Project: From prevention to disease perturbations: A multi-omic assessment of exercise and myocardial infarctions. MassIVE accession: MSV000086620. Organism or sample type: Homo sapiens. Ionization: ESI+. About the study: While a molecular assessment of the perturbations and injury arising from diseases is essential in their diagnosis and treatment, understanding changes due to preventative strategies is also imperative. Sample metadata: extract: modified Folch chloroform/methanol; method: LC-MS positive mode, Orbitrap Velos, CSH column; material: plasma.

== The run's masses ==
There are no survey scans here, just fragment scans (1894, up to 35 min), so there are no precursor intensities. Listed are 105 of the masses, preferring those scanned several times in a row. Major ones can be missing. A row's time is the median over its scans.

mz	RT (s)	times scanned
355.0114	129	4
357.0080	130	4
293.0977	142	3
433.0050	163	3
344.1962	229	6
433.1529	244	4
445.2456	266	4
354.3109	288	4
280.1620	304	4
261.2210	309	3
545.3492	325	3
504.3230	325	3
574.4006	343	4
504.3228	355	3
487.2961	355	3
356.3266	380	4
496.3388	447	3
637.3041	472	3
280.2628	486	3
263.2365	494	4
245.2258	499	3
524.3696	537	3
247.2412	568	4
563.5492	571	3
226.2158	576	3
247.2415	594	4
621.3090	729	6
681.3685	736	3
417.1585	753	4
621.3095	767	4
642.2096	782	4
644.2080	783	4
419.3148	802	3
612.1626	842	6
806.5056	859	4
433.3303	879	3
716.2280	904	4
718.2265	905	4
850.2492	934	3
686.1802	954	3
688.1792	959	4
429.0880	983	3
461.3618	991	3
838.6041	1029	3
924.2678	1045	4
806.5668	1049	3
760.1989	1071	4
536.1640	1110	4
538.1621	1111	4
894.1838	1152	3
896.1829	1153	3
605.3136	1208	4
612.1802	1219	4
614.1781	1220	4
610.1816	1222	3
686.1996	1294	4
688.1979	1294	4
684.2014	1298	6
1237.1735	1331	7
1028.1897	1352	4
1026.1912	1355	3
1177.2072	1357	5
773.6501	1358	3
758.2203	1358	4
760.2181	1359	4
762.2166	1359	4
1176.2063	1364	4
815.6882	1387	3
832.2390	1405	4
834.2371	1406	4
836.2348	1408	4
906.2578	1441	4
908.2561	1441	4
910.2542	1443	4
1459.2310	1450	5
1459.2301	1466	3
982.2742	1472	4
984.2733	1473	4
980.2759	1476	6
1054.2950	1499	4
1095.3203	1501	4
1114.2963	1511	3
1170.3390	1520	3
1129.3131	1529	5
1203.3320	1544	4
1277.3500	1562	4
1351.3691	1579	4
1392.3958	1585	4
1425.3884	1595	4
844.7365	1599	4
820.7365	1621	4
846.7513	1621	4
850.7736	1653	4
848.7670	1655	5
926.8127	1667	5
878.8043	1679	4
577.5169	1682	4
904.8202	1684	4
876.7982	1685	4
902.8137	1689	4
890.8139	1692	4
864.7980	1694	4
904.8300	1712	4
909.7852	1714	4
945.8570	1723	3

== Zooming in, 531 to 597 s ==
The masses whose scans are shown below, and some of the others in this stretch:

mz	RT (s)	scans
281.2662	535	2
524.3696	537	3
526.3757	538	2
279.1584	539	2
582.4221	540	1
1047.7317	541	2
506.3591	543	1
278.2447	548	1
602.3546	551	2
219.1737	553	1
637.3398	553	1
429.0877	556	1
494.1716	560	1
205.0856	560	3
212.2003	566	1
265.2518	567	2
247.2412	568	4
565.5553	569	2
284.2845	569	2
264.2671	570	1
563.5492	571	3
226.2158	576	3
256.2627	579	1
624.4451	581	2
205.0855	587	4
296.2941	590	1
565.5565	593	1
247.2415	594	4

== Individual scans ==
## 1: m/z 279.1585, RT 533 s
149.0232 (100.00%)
Ion C16H23O4+, likely [M+H]+ of C16H22O4; structure open. Class: Benzene and substituted derivatives. This scan alone may not settle the call.
Structure candidates for C16H22O4 [M+H]+, most likely first:
  Diisobutyl phthalate, CC(C)COC(=O)c1ccccc1C(=O)OCC(C)C: 0.25
  Dibutyl phthalate, CCCCOC(=O)c1ccccc1C(=O)OCCCC: 0.06
  Octyl hydrogen phthalate, CCCCCCCCOC(=O)c1ccccc1C(=O)O: 0.04
  something else: 0.65
Peaks:
  149.0232 = C8H5O3+

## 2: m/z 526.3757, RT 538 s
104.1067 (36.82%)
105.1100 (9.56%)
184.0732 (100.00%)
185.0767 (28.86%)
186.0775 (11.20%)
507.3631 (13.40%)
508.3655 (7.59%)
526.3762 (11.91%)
Ion formula C26H55NO7P+; adduct and structure open. Class: Glycerophospholipids. The selected precursor is its M+2 isotope peak.

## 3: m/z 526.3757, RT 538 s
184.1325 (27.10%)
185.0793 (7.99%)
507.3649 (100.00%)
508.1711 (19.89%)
Best ion formula, uncertain: C26H55NO7P+. The selected precursor is its M+2 isotope peak.

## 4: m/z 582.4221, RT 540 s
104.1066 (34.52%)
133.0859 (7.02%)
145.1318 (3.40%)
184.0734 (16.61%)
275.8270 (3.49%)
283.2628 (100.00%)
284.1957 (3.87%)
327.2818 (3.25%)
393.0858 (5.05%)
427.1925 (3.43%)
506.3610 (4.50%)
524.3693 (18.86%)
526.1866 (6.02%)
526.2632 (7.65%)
Small ions: 133.0859 C6H13O3+, 104.1066 C5H14NO+. Commonly read as 104.1066 (choline), though other structures fit.

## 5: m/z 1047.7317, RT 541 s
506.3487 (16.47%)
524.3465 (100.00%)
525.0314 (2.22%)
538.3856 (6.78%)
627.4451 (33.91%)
Ion formula C52H109N2O14P2+; adduct and structure open. This scan alone may not settle the call. Much of the strong signal is not assigned to this ion.

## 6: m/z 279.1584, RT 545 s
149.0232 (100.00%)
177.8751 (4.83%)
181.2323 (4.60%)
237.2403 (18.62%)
Ion C16H23O4+, likely [M+H]+ of C16H22O4; structure open. Class: Benzene and substituted derivatives.
Structure candidates for C16H22O4 [M+H]+, most likely first:
  Diisobutyl phthalate, CC(C)COC(=O)c1ccccc1C(=O)OCC(C)C: 0.27
  Dibutyl phthalate, CCCCOC(=O)c1ccccc1C(=O)OCCCC: 0.07
  Octyl hydrogen phthalate, CCCCCCCCOC(=O)c1ccccc1C(=O)O: 0.06
  something else: 0.60
Peaks:
  149.0232 = C8H5O3+

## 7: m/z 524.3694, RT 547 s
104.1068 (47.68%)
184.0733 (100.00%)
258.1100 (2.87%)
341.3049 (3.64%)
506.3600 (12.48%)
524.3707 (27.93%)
Lipid: LPC 18:0 (C26H54NO7P, [M+H]+). Branching and the place of the chain on the backbone are not determined.
Peaks:
  104.1068 = C5H14NO+
  184.0733 = C5H15NO4P+
  506.3600 = C26H53NO6P+
  524.3707 = C26H55NO7P+ (precursor)

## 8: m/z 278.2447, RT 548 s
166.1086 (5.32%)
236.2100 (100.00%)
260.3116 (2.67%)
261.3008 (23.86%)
Best ion formula, uncertain: C16H33NNaO+. This ion alone may not settle the call.

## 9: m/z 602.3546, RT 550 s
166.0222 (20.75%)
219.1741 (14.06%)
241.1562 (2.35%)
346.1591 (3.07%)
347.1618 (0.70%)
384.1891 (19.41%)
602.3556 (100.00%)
Likely Cn1c(=O)n(Cc2cc(C(C)(C)C)c(O)c(C(C)(C)C)c2)c(=O)n(Cc2cc(C(C)(C)C)c(O)c(C(C)(C)C)c2)c1=O (C34H49N3O5, [M+Na]+). Class: Benzene and substituted derivatives.
Structure candidates for C34H49N3O5 [M+Na]+, most likely first:
  Cn1c(=O)n(Cc2cc(C(C)(C)C)c(O)c(C(C)(C)C)c2)c(=O)n(Cc2cc(C(C)(C)C)c(O)c(C(C)(C)C)c2)c1=O: 0.77
  something else: 0.23
Peaks:
  166.0222 = C4H5N3NaO3+
  219.1741 = C15H23O+
  241.1562 = C15H22NaO+
  384.1891 = C19H27N3NaO4+
  602.3556 = C34H49N3NaO5+ (precursor)

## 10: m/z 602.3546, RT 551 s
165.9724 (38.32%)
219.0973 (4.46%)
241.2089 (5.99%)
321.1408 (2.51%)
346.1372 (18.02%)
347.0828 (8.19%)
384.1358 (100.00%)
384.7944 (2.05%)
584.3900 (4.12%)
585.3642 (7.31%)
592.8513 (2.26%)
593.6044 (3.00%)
Ion formula C34H49N3NaO5+; adduct and structure open. This scan alone may not settle the call.

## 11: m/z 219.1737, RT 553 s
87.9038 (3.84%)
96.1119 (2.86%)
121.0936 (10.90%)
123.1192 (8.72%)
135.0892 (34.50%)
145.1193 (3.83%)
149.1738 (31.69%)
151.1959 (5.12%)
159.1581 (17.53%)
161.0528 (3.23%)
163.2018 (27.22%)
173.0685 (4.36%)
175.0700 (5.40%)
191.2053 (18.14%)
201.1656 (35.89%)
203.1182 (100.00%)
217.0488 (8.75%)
Best ion formula, uncertain: C15H23O+. This scan alone may not settle the call. Much of the strong signal is not assigned to this ion.

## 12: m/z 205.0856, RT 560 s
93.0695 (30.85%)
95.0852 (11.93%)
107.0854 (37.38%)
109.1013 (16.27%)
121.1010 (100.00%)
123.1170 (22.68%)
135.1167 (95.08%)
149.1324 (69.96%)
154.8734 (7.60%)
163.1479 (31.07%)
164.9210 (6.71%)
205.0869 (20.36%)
Ion formula C12H13O3+; adduct and structure open.

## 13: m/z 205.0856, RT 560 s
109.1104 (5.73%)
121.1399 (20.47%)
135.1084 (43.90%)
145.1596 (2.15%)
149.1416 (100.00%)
Best ion formula, uncertain: C12H13O3+. Much of the strong signal is not assigned to this ion.

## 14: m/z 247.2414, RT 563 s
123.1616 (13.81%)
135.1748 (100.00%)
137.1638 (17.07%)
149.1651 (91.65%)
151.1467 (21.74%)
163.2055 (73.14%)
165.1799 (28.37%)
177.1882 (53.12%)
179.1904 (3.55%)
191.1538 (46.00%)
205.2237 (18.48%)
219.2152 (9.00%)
Best ion formula, uncertain: C18H31+. This scan alone may not settle the call. Much of the strong signal is not assigned to this ion.

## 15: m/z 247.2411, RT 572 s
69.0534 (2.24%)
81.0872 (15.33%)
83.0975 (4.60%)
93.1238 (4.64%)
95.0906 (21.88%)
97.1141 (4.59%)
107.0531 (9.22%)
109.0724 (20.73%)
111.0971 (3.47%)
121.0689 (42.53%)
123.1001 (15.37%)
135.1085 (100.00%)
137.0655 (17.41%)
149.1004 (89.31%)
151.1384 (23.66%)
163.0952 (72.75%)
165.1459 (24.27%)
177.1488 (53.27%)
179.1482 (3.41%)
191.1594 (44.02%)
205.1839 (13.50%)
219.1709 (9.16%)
Best ion formula, uncertain: C18H31+. This scan alone may not settle the call. Much of the strong signal is not assigned to this ion.

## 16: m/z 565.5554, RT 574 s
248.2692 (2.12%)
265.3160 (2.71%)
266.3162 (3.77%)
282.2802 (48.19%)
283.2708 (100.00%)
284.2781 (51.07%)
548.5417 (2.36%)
Best ion formula, uncertain: C36H71N2O2+. The selected precursor is its M+2 isotope peak.

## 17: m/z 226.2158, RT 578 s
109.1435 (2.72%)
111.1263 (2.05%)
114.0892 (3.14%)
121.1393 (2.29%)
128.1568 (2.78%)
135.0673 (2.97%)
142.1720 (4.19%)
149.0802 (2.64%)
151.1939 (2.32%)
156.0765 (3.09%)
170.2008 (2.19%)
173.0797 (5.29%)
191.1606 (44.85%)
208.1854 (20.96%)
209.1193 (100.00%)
Ion formula C14H28NO+; adduct and structure open. This scan alone may not settle the call. Much of the strong signal is not assigned to this ion.

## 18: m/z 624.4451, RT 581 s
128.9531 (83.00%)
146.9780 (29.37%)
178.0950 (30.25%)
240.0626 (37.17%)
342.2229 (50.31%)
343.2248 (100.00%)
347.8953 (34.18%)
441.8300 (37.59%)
Best ion formula, uncertain: C35H62NO8+. This scan alone may not settle the call.

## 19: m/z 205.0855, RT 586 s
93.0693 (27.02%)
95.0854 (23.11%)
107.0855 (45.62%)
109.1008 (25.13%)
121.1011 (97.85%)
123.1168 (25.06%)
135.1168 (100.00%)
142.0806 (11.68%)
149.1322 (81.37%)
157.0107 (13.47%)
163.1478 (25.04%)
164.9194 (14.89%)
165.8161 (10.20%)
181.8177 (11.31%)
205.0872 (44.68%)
Ion formula C12H13O3+; adduct and structure open.

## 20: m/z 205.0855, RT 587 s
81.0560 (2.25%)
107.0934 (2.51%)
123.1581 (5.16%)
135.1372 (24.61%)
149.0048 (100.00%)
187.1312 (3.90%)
Ion formula C12H13O3+; adduct and structure open. This scan alone may not settle the call. Much of the strong signal is not assigned to this ion.

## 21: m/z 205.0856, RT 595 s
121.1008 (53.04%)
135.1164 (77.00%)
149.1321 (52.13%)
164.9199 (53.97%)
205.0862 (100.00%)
Ion formula C12H13O3+; adduct and structure open. This scan alone may not settle the call.

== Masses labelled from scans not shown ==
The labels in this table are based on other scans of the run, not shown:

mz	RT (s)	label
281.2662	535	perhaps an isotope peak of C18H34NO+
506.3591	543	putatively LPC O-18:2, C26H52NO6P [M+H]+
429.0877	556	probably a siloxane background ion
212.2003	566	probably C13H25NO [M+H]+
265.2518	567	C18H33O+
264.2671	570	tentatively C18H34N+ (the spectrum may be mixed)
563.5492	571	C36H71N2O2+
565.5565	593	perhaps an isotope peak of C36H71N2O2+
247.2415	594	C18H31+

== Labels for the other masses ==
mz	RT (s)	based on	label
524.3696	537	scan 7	LPC 18:0, C26H54NO7P [M+H]+
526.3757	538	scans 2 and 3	perhaps an isotope peak of C26H55NO7P+
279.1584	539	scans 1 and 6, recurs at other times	probably C16H22O4 [M+H]+ (perhaps background, or a peak's tail)
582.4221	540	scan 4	unassigned
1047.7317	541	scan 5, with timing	probably [2M+H]+ of the molecule that gives 524.3696 (LPC 18:0)
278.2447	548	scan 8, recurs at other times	tentatively C16H33NNaO+ (perhaps background, or a peak's tail)
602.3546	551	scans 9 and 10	likely Cn1c(=O)n(Cc2cc(C(C)(C)C)c(O)c(C(C)(C)C)c2)c(=O)n(Cc2cc(C(C)(C)C)c(O)c(C(C)(C)C)c2)c1=O, C34H49N3O5 [M+Na]+, usually a lab contaminant
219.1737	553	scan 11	tentatively C15H23O+ (the spectrum may be mixed)
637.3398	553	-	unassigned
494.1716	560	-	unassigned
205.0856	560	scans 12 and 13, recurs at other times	probably C12H13O3+ (perhaps background, or a peak's tail)
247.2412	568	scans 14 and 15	tentatively C18H31+ (the spectrum may be mixed)
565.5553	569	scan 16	perhaps an isotope peak of C36H71N2O2+
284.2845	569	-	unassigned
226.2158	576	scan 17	probably C14H28NO+ (the spectrum may be mixed)
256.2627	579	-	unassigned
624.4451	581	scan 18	tentatively C35H62NO8+
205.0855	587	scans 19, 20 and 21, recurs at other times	probably C12H13O3+ (perhaps background, or a peak's tail)
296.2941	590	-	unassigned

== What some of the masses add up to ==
- At 537 s, 2 masses probably come from one molecule, LPC 18:0 (C26H54NO7P): 524.3696 [M+H]+ and 1047.7317 [2M+H]+.